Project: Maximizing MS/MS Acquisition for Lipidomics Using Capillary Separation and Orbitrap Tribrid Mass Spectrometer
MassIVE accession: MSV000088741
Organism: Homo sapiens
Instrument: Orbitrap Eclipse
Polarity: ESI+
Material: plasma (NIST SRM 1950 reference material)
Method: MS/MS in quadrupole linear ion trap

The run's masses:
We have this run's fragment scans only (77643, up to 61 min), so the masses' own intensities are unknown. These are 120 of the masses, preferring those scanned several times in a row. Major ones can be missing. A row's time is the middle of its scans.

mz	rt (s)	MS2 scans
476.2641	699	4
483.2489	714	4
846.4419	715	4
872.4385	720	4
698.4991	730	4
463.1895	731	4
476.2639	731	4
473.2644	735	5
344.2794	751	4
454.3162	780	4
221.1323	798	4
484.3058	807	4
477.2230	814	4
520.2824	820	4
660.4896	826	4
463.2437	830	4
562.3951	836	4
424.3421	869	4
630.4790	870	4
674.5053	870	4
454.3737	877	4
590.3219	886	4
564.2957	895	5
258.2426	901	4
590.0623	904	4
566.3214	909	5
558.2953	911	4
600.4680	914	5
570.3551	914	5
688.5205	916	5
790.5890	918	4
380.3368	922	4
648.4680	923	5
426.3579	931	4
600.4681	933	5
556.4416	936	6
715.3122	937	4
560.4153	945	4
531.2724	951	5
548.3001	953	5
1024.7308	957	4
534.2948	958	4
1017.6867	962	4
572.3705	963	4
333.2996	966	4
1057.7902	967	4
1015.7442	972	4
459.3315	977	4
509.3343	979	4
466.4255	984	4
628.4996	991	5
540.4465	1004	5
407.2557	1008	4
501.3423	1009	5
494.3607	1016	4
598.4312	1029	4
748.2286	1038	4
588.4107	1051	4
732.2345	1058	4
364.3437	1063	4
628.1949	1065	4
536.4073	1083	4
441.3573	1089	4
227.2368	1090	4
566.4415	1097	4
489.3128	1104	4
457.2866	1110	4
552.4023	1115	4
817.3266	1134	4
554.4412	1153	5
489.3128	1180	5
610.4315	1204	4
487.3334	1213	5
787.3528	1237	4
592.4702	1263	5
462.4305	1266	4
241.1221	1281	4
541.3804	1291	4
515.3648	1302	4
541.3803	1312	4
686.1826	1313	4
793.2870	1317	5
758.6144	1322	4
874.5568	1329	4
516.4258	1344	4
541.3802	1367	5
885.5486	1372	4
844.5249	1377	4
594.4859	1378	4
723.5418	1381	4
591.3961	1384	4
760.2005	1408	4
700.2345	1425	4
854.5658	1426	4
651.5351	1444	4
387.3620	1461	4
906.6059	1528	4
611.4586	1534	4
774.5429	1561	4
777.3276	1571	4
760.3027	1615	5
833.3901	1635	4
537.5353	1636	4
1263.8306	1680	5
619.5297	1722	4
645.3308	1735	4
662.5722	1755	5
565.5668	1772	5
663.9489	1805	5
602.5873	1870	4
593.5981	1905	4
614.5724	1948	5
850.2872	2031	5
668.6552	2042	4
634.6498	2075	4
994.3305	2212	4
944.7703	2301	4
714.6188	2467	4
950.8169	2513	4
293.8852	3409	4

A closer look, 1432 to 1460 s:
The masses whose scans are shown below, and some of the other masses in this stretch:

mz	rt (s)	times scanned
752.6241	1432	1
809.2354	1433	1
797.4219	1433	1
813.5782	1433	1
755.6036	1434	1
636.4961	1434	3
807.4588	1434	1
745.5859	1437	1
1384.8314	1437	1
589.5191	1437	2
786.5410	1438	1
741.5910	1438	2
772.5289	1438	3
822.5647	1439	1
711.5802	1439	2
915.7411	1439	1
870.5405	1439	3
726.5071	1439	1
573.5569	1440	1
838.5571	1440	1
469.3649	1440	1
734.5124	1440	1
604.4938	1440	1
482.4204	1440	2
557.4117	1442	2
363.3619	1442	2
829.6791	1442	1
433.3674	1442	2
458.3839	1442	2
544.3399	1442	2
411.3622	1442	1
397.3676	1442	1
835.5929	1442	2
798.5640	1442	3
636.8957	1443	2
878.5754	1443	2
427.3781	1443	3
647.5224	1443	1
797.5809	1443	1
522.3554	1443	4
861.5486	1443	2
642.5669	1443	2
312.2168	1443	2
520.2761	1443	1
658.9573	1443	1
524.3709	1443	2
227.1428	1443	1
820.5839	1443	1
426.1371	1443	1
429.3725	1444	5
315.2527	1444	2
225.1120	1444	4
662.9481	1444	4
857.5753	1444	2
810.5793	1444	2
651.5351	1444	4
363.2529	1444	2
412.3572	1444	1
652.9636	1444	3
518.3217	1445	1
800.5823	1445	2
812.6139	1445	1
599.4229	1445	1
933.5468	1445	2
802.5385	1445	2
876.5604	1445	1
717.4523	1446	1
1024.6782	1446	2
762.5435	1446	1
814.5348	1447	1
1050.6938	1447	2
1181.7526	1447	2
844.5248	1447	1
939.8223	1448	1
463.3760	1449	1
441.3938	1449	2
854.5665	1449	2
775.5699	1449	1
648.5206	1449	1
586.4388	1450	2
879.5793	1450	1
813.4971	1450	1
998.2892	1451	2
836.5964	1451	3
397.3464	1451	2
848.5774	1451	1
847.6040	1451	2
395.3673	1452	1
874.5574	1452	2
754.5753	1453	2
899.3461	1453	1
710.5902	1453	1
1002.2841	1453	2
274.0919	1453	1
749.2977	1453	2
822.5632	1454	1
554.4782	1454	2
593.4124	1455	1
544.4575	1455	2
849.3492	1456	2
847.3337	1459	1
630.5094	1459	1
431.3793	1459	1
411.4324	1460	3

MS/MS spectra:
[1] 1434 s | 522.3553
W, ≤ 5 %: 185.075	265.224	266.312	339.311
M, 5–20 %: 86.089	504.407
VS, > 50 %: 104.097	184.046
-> Ion formula probably C26H53NO7P+. This scan alone may not settle the call.

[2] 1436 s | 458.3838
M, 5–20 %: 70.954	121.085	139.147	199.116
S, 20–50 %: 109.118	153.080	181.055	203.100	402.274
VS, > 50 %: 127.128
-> No annotation.

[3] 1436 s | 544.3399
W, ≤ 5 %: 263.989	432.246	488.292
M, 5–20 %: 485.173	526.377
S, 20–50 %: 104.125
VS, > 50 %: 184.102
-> Ion formula probably C28H51NO7P+. This scan alone may not settle the call.

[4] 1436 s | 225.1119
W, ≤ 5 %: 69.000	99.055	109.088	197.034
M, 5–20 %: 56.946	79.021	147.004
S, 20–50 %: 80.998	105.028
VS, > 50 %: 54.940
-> The ion is C12H17O4+. This scan alone may not settle the call.

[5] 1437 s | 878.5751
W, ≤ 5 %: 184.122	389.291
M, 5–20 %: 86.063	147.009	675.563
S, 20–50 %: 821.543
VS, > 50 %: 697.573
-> Ion formula probably C45H85NO13P+. This scan alone may not settle the call.

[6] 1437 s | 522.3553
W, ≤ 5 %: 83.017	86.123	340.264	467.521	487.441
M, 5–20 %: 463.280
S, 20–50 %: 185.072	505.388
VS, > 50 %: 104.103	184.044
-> The ion is C26H53NO7P+.

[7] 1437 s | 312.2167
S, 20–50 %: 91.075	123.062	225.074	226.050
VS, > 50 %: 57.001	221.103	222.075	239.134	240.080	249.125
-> Not annotated.

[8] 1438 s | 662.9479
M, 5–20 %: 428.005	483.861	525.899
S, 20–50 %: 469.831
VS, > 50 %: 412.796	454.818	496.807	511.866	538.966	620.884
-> Reads as inorganic or metal-containing ion.

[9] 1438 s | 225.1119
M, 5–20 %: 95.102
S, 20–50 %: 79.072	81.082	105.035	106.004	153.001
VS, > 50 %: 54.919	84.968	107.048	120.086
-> The ion is C12H17O4+. This scan alone may not settle the call. Much of the strong signal is not assigned to this ion.

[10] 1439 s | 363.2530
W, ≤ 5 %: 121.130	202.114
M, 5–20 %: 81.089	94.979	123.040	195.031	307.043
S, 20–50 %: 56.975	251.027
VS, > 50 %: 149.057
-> Ion formula probably C22H35O4+. Much of the strong signal is not assigned to this ion.

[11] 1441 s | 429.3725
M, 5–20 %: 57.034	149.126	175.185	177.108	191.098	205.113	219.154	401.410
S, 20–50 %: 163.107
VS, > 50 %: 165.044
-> The ion is C29H49O2+. This scan alone may not settle the call. Much of the strong signal is not assigned to this ion.

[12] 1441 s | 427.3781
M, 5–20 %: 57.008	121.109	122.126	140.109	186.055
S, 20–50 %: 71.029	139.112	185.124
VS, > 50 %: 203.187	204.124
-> The ion is C26H51O4+. This scan alone may not settle the call. Much of the strong signal is not assigned to this ion.

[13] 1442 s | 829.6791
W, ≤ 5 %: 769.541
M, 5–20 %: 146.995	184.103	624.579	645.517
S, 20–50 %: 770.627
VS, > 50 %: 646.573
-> Ion formula probably C47H94N2O7P+. This scan alone may not settle the call.

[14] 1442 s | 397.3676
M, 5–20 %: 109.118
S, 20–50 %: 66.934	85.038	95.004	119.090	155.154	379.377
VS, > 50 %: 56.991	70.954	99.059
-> No annotation.

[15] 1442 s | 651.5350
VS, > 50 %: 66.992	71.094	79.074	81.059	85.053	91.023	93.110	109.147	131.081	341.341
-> The ion is C43H71O4+. This scan alone may not settle the call.

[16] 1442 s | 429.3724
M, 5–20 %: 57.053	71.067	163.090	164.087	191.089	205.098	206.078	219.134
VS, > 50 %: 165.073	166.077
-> The ion is C29H49O2+. This scan alone may not settle the call. Much of the strong signal is not assigned to this ion.

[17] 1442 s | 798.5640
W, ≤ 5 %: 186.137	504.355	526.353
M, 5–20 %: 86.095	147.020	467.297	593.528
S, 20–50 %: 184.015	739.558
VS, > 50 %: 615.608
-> Ion formula probably C42H82NNaO9P+. Another ion of the same compound would help confirm this.

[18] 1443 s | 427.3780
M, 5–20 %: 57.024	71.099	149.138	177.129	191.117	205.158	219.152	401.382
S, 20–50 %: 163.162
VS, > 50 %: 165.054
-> Ion formula probably C26H51O4+.

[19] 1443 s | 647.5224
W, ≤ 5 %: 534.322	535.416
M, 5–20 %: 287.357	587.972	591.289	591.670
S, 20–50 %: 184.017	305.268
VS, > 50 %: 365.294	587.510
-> Ion formula probably C38H72NaO6+. Another ion of the same compound would help confirm this.

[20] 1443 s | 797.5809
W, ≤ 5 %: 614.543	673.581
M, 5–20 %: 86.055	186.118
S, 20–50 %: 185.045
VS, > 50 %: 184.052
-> Tentatively the lipid PC 36:5 (C44H78NO8P, [M+NH4]+).

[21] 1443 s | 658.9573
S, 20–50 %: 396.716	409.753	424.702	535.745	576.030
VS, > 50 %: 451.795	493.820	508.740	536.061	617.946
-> Reads as inorganic or metal-containing ion.

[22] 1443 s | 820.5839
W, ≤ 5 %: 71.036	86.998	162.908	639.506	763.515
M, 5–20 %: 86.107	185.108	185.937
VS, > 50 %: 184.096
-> Tentatively the lipid PE 42:6 (C47H82NO8P, [M+H]+).
Peak formulas, by exact mass: 184.096 C9H14NO3+

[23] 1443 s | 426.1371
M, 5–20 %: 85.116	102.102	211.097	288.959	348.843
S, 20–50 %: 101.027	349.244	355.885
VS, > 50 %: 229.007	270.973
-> No confident match or formula.

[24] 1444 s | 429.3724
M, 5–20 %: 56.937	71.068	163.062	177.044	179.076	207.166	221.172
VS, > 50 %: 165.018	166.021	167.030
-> The ion is C29H49O2+. This scan alone may not settle the call. Much of the strong signal is not assigned to this ion.

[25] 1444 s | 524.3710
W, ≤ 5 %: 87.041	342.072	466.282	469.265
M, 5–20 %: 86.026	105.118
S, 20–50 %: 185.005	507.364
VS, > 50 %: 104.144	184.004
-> The ion is C26H55NO7P+. This scan alone may not settle the call. Much of the strong signal is not assigned to this ion.

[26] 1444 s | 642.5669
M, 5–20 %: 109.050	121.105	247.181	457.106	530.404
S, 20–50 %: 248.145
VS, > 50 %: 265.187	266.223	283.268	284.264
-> Ion formula probably C38H76NO6+. Much of the strong signal is not assigned to this ion.

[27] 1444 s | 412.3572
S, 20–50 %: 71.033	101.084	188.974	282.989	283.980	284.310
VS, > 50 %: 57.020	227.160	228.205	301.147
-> Unknown.

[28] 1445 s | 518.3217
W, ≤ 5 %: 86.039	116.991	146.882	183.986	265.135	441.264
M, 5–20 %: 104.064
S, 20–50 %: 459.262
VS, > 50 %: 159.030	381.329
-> Ion formula probably C24H50NNaO7P+. Another ion of the same compound would help confirm this.

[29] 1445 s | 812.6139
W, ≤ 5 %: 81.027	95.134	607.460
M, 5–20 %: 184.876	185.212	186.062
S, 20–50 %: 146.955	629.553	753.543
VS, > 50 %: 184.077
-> Ion formula probably C46H87NO8P+. This scan alone may not settle the call.

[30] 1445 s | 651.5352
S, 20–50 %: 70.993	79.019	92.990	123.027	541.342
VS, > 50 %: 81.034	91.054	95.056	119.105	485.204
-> Ion formula probably C43H71O4+. Much of the strong signal is not assigned to this ion.

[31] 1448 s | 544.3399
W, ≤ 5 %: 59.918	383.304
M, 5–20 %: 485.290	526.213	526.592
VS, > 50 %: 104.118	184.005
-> Ion formula probably C28H51NO7P+. This scan alone may not settle the call. Much of the strong signal is not assigned to this ion.

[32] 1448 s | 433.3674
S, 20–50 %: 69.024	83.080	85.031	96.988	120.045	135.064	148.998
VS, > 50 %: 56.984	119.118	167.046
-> No annotation.

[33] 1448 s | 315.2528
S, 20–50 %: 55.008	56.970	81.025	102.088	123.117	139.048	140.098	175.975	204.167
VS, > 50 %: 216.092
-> Ion formula probably C18H35O4+. Much of the strong signal is not assigned to this ion.

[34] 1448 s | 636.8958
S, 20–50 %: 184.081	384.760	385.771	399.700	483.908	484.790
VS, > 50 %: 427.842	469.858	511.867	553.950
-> Reads as inorganic or metal-containing ion.

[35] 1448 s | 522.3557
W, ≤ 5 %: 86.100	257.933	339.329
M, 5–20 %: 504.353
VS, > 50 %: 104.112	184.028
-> Ion formula probably C26H53NO7P+. This scan alone may not settle the call.
Peak formulas, by exact mass: 184.028 C8H9O3P+•

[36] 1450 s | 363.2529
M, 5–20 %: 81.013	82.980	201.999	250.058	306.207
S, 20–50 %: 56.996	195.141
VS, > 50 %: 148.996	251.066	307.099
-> Ion formula probably C22H35O4+. Much of the strong signal is not assigned to this ion.

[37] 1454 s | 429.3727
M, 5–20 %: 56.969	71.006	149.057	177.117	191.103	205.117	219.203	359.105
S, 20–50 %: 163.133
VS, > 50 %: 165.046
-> The ion is C29H49O2+. This scan alone may not settle the call. Much of the strong signal is not assigned to this ion.

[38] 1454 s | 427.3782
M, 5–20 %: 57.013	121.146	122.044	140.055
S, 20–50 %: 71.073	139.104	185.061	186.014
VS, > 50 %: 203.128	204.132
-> Ion formula probably C26H51O4+. Much of the strong signal is not assigned to this ion.

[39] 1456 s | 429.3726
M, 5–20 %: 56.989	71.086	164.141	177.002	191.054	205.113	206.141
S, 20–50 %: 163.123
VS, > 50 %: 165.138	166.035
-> The ion is C29H49O2+. This scan alone may not settle the call. Much of the strong signal is not assigned to this ion.

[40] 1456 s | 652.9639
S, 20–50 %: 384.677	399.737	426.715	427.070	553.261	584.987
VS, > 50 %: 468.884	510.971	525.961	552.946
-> Reads as inorganic or metal-containing ion.

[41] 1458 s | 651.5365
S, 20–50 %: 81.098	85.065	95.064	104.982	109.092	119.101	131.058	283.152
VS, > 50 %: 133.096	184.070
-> Not annotated.

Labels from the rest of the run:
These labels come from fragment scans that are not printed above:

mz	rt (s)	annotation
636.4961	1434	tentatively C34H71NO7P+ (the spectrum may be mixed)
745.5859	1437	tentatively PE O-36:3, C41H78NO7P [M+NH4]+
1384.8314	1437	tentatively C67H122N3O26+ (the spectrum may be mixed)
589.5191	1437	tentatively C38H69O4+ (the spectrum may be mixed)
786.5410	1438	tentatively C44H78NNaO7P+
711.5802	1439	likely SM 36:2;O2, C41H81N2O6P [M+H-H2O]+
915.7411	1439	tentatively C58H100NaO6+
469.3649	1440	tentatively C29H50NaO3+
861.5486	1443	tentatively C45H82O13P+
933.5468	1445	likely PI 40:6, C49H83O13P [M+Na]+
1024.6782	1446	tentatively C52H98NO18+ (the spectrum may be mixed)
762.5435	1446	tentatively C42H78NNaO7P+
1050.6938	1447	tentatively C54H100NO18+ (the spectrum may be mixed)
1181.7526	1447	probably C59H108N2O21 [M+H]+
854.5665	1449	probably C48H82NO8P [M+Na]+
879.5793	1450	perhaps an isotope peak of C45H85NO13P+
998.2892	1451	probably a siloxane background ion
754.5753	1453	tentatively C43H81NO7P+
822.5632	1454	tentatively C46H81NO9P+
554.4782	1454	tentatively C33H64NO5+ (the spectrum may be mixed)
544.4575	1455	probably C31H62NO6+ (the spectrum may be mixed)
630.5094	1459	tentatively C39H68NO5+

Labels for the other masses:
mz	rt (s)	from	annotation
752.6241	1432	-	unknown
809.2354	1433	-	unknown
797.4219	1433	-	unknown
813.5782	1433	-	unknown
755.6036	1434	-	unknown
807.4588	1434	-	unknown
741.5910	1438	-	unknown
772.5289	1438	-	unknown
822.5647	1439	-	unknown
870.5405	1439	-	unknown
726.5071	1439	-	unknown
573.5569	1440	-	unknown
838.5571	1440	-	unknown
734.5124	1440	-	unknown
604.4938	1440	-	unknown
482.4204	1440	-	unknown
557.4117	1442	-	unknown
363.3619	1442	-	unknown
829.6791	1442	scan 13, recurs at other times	tentatively C47H94N2O7P+ (perhaps background, or a peak's tail)
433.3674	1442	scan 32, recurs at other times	unknown (perhaps background, or a peak's tail)
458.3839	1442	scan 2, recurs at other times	unknown (perhaps background, or a peak's tail)
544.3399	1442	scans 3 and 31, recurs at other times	tentatively C28H51NO7P+ (perhaps background, or a peak's tail)
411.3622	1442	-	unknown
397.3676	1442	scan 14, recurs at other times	unknown (perhaps background, or a peak's tail)
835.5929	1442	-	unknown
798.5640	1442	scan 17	tentatively C42H82NNaO9P+
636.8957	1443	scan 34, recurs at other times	probably an inorganic or metal-containing ion (perhaps background, or a peak's tail)
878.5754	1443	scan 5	tentatively C45H85NO13P+
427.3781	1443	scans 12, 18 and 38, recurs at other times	probably C26H51O4+ (the spectrum may be mixed) (perhaps background, or a peak's tail)
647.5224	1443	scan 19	tentatively C38H72NaO6+
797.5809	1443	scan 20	tentatively PC 36:5, C44H78NO8P [M+NH4]+
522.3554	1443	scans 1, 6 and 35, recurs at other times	tentatively C26H53NO7P+ (perhaps background, or a peak's tail)
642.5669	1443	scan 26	tentatively C38H76NO6+ (the spectrum may be mixed)
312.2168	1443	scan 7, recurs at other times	unknown (perhaps background, or a peak's tail)
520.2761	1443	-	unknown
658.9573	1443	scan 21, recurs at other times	probably an inorganic or metal-containing ion (perhaps background, or a peak's tail)
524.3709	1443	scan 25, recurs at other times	probably C26H55NO7P+ (the spectrum may be mixed) (perhaps background, or a peak's tail)
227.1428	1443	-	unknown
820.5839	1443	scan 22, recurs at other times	tentatively PE 42:6, C47H82NO8P [M+H]+ (perhaps background, or a peak's tail)
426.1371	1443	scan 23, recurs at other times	unknown (perhaps background, or a peak's tail)
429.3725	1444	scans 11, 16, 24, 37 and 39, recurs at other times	probably C29H49O2+ (the spectrum may be mixed) (perhaps background, or a peak's tail)
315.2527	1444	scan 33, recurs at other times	tentatively C18H35O4+ (the spectrum may be mixed) (perhaps background, or a peak's tail)
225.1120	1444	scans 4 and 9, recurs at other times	probably C12H17O4+ (perhaps background, or a peak's tail)
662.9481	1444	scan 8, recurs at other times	probably an inorganic or metal-containing ion (perhaps background, or a peak's tail)
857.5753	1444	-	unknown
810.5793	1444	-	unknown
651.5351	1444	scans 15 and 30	probably C43H71O4+
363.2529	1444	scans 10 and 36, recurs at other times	tentatively C22H35O4+ (the spectrum may be mixed) (perhaps background, or a peak's tail)
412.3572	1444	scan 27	unknown
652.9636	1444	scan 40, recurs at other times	probably an inorganic or metal-containing ion (perhaps background, or a peak's tail)
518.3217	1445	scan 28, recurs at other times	tentatively C24H50NNaO7P+ (perhaps background, or a peak's tail)
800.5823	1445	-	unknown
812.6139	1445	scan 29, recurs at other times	tentatively C46H87NO8P+ (perhaps background, or a peak's tail)
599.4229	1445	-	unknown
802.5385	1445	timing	probably [M+Na]+ of the molecule that gives 797.5809 (tentatively PC 36:5)
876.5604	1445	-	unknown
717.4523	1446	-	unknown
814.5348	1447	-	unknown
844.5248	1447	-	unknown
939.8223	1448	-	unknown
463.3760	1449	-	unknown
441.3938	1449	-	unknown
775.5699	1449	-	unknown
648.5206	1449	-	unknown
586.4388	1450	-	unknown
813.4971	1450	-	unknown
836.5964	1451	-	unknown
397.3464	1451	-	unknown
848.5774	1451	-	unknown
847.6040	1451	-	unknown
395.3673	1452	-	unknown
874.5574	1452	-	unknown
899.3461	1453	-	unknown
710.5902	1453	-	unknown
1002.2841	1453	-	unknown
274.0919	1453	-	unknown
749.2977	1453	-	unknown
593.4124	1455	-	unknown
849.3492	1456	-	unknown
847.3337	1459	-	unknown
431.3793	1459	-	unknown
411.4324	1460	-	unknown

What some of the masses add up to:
- At 1443 s, 2 masses probably come from one molecule, tentatively PC 36:5 (C44H78NO8P): 797.5809 [M+NH4]+ and 802.5385 [M+Na]+.